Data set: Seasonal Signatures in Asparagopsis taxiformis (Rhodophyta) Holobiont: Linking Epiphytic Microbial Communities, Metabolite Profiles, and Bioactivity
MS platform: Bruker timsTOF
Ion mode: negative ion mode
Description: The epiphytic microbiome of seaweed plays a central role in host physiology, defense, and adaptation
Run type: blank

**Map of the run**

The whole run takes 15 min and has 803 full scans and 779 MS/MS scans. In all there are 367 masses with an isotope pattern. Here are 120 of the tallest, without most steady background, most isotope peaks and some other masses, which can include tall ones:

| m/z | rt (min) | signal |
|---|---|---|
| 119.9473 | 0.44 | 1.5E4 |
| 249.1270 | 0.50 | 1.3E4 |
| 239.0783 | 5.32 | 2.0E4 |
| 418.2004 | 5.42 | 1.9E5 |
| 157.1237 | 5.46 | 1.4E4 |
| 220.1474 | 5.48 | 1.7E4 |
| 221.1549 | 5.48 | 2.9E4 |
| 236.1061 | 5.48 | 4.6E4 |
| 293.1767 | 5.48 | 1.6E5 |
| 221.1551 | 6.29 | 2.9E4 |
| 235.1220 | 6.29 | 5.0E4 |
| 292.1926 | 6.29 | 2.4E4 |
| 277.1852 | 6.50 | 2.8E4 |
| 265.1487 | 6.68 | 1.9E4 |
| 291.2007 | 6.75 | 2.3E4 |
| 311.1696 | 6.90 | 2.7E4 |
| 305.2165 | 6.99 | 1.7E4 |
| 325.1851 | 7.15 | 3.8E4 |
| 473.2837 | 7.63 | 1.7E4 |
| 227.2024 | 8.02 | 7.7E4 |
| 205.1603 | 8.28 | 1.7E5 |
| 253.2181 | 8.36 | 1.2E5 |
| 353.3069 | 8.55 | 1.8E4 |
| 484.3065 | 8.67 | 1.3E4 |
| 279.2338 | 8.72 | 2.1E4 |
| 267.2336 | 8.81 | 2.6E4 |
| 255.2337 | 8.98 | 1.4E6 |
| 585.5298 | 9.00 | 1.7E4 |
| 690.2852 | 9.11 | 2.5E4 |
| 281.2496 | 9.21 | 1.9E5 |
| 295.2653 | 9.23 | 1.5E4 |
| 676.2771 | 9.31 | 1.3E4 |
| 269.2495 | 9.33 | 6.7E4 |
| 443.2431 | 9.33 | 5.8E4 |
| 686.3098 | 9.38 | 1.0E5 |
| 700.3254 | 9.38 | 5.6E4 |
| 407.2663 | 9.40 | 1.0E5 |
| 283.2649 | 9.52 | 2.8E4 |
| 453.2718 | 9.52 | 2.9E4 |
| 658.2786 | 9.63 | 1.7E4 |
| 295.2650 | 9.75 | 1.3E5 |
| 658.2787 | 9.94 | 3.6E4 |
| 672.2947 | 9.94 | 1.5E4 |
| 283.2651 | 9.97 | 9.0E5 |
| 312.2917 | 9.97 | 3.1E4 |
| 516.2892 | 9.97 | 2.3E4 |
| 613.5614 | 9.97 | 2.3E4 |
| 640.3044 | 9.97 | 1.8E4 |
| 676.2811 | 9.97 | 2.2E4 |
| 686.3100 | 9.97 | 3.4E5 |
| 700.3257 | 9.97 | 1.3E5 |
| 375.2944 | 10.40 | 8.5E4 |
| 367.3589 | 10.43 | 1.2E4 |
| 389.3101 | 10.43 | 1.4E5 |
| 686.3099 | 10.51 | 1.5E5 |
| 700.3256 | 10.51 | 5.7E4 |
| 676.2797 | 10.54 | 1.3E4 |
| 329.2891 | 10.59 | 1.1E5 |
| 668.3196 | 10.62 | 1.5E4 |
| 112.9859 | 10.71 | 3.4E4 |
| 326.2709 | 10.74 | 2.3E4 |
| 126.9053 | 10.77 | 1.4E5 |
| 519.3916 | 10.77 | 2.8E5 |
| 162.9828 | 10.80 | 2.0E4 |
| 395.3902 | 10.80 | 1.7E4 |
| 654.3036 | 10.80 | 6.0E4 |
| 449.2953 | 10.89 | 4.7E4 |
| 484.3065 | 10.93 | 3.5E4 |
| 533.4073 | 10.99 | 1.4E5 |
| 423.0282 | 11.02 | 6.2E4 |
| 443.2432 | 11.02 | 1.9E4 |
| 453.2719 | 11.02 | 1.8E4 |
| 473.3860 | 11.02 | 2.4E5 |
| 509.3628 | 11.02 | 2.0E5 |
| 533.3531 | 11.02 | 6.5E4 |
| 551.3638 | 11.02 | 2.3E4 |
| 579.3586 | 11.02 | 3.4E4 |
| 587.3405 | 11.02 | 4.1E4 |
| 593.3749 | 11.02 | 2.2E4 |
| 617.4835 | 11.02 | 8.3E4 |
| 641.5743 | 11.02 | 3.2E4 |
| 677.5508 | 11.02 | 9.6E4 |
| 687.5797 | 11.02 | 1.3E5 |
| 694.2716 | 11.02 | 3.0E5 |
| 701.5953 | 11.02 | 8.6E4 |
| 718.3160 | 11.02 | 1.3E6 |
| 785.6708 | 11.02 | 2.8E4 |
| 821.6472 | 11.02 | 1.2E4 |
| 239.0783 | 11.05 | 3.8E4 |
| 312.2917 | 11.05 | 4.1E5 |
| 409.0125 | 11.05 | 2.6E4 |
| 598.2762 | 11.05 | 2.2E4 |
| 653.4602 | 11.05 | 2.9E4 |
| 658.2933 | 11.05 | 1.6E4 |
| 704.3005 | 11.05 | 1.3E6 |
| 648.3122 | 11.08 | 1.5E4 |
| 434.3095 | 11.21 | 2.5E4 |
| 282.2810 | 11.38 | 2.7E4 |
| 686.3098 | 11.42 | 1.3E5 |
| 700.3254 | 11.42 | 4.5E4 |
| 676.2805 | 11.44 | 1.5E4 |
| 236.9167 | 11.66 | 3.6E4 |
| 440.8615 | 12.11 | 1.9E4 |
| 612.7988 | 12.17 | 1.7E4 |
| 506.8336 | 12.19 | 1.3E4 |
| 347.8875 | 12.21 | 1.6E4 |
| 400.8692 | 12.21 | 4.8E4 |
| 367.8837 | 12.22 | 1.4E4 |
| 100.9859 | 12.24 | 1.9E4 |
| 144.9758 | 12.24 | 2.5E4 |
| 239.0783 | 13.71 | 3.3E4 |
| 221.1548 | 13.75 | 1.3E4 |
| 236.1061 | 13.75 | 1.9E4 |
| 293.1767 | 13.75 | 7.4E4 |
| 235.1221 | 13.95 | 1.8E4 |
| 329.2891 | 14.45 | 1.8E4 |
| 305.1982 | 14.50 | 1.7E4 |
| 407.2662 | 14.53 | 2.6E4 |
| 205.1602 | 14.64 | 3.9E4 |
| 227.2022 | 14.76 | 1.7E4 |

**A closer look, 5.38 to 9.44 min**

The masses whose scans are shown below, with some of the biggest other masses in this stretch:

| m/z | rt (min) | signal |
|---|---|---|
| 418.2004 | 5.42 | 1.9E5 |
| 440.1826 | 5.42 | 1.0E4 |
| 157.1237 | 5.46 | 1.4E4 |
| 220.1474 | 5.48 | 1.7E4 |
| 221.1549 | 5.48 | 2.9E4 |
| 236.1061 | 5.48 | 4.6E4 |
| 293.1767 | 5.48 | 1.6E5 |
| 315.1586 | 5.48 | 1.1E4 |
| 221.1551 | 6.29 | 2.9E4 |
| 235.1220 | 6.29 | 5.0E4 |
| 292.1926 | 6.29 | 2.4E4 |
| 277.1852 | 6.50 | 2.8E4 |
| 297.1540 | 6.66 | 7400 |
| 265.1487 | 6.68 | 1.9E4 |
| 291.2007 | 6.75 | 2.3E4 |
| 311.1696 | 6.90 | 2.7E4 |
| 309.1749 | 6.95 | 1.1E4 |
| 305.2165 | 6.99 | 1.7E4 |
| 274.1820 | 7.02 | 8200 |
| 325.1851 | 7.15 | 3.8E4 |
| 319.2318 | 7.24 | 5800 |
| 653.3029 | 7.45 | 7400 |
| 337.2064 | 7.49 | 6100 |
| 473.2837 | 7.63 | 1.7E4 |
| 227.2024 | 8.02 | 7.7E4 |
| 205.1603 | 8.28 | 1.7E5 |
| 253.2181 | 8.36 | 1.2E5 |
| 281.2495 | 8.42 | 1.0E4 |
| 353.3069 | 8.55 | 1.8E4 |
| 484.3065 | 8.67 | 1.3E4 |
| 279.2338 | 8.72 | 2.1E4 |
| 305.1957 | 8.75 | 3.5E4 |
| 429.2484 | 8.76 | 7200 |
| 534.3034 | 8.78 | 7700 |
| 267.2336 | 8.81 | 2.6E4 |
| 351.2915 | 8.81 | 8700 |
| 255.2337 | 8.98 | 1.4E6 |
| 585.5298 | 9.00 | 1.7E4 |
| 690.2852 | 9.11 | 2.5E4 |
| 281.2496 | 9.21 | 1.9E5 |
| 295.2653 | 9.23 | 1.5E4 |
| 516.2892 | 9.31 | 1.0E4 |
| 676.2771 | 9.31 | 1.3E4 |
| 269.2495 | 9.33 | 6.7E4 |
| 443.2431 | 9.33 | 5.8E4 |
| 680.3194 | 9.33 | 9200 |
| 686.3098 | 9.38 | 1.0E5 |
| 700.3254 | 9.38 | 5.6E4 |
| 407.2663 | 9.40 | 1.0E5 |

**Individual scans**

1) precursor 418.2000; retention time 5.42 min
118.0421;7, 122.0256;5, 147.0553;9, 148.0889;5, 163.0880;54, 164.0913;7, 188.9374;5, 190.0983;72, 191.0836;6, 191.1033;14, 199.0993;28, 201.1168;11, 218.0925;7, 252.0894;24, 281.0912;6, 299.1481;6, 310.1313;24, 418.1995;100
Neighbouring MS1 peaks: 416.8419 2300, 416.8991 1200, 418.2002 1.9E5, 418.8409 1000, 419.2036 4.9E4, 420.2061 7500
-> Ion C22H24N7O2-, likely [M-H]- of C22H25N7O2; structure open.
Peak formulas, by exact mass: m/z 122.0256 C6H4NO2- | m/z 147.0553 C6H5N5-• | m/z 148.0889 C8H10N3- | m/z 163.0880 C9H11N2O- | m/z 190.0983 C10H12N3O- | m/z 191.0836 C10H11N2O2- | m/z 199.0993 C11H11N4- | m/z 201.1168 C13H15NO-• | m/z 252.0894 C13H10N5O- | m/z 310.1313 C16H16N5O2- | m/z 418.1995 C22H24N7O2- precursor

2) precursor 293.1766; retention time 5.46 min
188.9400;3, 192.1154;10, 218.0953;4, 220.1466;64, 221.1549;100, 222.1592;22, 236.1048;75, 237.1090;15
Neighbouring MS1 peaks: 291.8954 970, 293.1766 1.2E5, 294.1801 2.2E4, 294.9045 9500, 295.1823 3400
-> Composition C17H25O4-; not identified further.
Peak formulas, by exact mass: m/z 220.1466 C14H20O2-• | m/z 221.1549 C14H21O2- (loss of C3H4O2) | m/z 236.1048 C13H16O4-•

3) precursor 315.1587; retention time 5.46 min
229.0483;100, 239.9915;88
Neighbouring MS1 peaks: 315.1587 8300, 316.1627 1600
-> [M+Na-2H]- of C17H26O4; best candidate, uncertain: CC(C)(C)C1=CC(O)(CCC(=O)O)C=C(C(C)(C)C)C1=O. This ion alone may not settle the call.
Peak formulas, by exact mass: m/z 229.0483 C11H10NaO4- (loss of C6H14)

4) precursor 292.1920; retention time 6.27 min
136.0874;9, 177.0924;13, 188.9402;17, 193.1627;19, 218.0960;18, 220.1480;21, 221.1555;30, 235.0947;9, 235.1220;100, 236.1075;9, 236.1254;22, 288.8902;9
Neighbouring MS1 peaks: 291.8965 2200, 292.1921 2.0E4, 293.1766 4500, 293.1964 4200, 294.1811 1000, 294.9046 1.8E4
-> Ion C17H26NO3-, likely [M-H]- of C17H27NO3; structure open.
Peak formulas, by exact mass: m/z 177.0924 C11H13O2- | m/z 221.1555 C14H21O2- (loss of C3H5NO) | m/z 235.1220 C13H17NO3-•

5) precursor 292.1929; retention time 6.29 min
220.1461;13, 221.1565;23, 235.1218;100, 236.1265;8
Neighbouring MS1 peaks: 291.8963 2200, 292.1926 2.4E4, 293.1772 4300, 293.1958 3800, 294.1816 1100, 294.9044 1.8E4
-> Ion C17H26NO3-, likely [M-H]- of C17H27NO3; structure open.
Peak formulas, by exact mass: m/z 220.1461 C14H20O2-• | m/z 235.1218 C13H17NO3-•

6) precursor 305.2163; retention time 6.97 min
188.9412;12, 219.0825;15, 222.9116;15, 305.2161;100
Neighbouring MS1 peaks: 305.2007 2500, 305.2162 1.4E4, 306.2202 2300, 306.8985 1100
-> Ion formula probably C16H33O3S-. This ion alone may not settle the call.

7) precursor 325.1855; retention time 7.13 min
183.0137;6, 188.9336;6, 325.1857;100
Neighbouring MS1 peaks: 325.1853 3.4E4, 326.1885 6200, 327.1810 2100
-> Ion formula probably C18H29O3S-. A better scan would help confirm this.

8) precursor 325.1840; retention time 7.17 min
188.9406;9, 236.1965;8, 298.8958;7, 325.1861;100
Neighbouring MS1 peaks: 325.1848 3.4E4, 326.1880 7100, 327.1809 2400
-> Ion formula probably C18H29O3S-. A better scan would help confirm this.

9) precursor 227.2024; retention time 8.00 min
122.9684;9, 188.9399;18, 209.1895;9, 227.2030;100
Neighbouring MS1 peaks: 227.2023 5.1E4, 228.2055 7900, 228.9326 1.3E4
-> Composition C14H27O2-; not identified further. A better scan would help confirm this.

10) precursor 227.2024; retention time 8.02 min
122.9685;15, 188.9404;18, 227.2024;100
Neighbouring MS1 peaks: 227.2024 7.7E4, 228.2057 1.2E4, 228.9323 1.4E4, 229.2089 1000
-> Ion formula probably C14H27O2-.

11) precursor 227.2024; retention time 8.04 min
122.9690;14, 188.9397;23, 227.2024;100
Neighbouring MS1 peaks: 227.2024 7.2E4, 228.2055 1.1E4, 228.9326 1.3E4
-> Ion formula probably C14H27O2-.

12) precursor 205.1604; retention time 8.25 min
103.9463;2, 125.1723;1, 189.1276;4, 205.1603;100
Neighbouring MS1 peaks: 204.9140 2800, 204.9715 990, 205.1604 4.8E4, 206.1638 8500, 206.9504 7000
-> Ion C14H21O-, likely [M-H]- of C14H22O; structure open. A better scan would help confirm this.
Peak formulas, by exact mass: m/z 189.1276 C13H17O- (loss of CH4) | m/z 205.1603 C14H21O- precursor
Possible structures for C14H22O [M-H]- (probability): 2,4-di-tert-Butylphenol, CC(C)(C)c1ccc(O)c(C(C)(C)C)c1: 0.39 | 2,6-Di-tert-butylphenol, CC(C)(C)c1cccc(C(C)(C)C)c1O: 0.22 | 2,5-Di-tert-butylphenol, CC(C)(C)c1ccc(C(C)(C)C)c(O)c1: 0.13 | other: 0.26

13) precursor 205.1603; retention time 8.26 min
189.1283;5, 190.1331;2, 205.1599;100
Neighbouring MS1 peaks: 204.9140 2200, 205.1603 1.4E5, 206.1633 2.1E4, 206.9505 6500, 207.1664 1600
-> [M-H]- of C14H22O; best candidate, uncertain: 2,4-di-tert-Butylphenol, CC(C)(C)c1ccc(O)c(C(C)(C)C)c1. Class: Benzene and substituted derivatives.
Peak formulas, by exact mass: m/z 189.1283 C13H17O- (loss of CH4) | m/z 205.1599 C14H21O- precursor
Possible structures for C14H22O [M-H]- (probability): 2,4-di-tert-Butylphenol, CC(C)(C)c1ccc(O)c(C(C)(C)C)c1: 0.54 | 2,6-Di-tert-butylphenol, CC(C)(C)c1cccc(C(C)(C)C)c1O: 0.09 | 2,5-Di-tert-butylphenol, CC(C)(C)c1ccc(C(C)(C)C)c(O)c1: 0.06 | other: 0.31

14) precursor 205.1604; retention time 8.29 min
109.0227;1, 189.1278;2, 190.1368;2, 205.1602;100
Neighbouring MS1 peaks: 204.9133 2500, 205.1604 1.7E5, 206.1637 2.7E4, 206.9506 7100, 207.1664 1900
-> Ion C14H21O-, likely [M-H]- of C14H22O; structure open.
Peak formulas, by exact mass: m/z 189.1278 C13H17O- (loss of CH4) | m/z 190.1368 C13H18O-• | m/z 205.1602 C14H21O- precursor
Possible structures for C14H22O [M-H]- (probability): 2,4-di-tert-Butylphenol, CC(C)(C)c1ccc(O)c(C(C)(C)C)c1: 0.41 | 2,6-Di-tert-butylphenol, CC(C)(C)c1cccc(C(C)(C)C)c1O: 0.25 | 2,5-Di-tert-butylphenol, CC(C)(C)c1ccc(C(C)(C)C)c(O)c1: 0.14 | other: 0.20

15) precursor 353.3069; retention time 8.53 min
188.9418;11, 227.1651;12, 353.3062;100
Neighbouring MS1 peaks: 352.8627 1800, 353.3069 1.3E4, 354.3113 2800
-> Composition C22H41O3-; not identified further. A better scan would help confirm this.
Peak formulas, by exact mass: m/z 227.1651 C13H23O3- | m/z 353.3062 C22H41O3- precursor

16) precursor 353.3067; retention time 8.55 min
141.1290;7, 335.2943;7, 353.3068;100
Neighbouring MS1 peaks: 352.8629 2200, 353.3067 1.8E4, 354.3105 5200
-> Composition C22H41O3-; not identified further.
Peak formulas, by exact mass: m/z 141.1290 C9H17O- | m/z 335.2943 C22H39O2- (loss of H2O) | m/z 353.3068 C22H41O3- precursor

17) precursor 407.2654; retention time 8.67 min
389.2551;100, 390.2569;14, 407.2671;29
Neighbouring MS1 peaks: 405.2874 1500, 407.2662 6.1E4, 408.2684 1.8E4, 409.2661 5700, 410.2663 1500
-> Ion formula probably C20H39O8-. A better scan would help confirm this.
Peak formulas, by exact mass: m/z 389.2551 C20H37O7- (loss of H2O) | m/z 407.2671 C20H39O8- precursor

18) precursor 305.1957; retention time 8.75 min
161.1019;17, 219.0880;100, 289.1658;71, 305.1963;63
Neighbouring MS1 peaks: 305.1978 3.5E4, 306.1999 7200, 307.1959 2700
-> Ion formula probably C15H29O6-.
Peak formulas, by exact mass: m/z 219.0880 C9H15O6- (loss of C6H14) | m/z 289.1658 C14H25O6- (loss of CH4) | m/z 305.1963 C15H29O6- precursor

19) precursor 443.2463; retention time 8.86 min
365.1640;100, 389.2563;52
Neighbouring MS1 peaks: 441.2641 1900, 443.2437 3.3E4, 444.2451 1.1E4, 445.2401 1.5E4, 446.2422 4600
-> Ion formula probably C26H35O6-. A better scan would help confirm this. Much of the strong signal is not assigned to this ion.

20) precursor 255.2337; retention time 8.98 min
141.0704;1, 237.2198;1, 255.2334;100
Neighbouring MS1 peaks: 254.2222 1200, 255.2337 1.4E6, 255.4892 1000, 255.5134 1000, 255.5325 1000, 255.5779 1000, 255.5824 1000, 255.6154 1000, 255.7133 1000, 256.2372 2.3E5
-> Composition C16H31O2-; not identified further. A better scan would help confirm this.

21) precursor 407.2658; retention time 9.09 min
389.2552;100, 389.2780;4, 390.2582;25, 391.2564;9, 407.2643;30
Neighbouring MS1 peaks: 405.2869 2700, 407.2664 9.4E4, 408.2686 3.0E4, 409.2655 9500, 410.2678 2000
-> Composition C20H39O8-; not identified further. A better scan would help confirm this.
Peak formulas, by exact mass: m/z 389.2552 C20H37O7- (loss of H2O) | m/z 407.2643 C20H39O8- precursor

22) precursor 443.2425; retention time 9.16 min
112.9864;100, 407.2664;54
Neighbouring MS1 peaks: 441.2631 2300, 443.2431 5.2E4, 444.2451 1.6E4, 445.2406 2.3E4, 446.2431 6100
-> Composition C26H35O6-; not identified further. A better scan would help confirm this. Much of the strong signal is not assigned to this ion.

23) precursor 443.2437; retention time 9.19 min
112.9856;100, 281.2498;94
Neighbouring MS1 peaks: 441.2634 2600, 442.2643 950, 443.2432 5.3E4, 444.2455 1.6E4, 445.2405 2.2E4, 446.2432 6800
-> Composition C26H35O6-; not identified further. A better scan would help confirm this. Much of the strong signal is not assigned to this ion.

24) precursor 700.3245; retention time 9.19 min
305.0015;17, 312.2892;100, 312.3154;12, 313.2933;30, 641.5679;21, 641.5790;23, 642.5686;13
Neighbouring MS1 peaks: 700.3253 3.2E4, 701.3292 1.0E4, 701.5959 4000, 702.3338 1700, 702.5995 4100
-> C38H44F2N7O2S- fits the precursor's mass; [M-H]- of C38H45F2N7O2S. Structure not assigned.
Peak formulas, by exact mass: m/z 312.2892 C15H34N7-

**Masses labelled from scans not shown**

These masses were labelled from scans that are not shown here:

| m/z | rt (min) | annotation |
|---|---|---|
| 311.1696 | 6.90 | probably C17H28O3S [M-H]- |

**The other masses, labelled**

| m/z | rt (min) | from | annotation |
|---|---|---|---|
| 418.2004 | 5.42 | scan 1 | probably C22H25N7O2 [M-H]- |
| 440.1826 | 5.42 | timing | probably [M+Na-2H]- of the molecule that gives 418.2004 (C22H25N7O2) |
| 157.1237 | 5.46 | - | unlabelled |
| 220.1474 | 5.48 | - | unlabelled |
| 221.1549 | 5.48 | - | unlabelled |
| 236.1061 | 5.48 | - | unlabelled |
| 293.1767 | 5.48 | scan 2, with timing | probably [M-H]- of the molecule that gives 315.1586 (tentatively CC(C)(C)C1=CC(O)(CCC(=O)O)C=C(C(C)(C)C)C1=O), usually a lab contaminant |
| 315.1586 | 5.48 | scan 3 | tentatively CC(C)(C)C1=CC(O)(CCC(=O)O)C=C(C(C)(C)C)C1=O, C17H26O4 [M+Na-2H]-, usually a lab contaminant |
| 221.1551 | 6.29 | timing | probably an in-source fragment of the molecule that gives 292.1926 (C17H27NO3) |
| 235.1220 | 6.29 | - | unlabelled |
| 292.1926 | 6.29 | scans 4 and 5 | probably C17H27NO3 [M-H]- |
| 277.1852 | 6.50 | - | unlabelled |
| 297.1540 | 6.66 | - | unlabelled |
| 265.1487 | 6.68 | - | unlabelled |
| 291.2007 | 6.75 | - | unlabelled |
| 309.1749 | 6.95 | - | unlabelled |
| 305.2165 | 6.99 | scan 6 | tentatively C16H33O3S- |
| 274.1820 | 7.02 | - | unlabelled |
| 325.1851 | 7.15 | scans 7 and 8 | tentatively C18H29O3S- |
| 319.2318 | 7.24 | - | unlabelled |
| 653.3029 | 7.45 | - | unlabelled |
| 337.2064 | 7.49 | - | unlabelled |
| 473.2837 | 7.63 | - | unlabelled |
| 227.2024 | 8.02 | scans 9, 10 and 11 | probably C14H27O2- |
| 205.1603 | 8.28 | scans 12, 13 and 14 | tentatively 2,4-di-tert-Butylphenol, C14H22O [M-H]-, usually a lab contaminant |
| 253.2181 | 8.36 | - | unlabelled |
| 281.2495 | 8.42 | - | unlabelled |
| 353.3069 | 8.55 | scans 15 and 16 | probably C22H41O3- |
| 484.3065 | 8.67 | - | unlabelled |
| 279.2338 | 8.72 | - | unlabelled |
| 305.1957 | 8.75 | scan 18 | tentatively C15H29O6- |
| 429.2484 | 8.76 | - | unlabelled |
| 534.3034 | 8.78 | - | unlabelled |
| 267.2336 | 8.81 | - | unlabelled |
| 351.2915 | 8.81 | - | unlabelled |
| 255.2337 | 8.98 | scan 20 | probably C16H31O2- |
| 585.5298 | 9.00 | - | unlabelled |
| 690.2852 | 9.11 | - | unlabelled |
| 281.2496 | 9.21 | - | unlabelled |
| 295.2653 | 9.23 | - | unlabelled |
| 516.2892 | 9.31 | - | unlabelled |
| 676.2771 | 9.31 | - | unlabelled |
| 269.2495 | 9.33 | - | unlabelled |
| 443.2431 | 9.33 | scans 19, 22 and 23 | tentatively C26H35O6- (the spectrum may be mixed) |
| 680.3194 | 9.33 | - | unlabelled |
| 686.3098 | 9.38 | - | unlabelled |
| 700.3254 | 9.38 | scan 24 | probably C38H45F2N7O2S [M-H]- |
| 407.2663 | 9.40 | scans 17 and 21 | tentatively C20H39O8- |

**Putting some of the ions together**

- At 5.42 min, 2 masses probably come from one molecule, C22H25N7O2: 418.2004 [M-H]- and 440.1826 [M+Na-2H]-.
- At 5.48 min, 2 masses probably come from one molecule, tentatively CC(C)(C)C1=CC(O)(CCC(=O)O)C=C(C(C)(C)C)C1=O (C17H26O4), usually a lab contaminant: 315.1586 [M+Na-2H]- and 293.1767 [M-H]-.
- At 6.29 min, 2 masses probably come from one molecule, C17H27NO3: 292.1926 [M-H]- and 221.1551 fragment.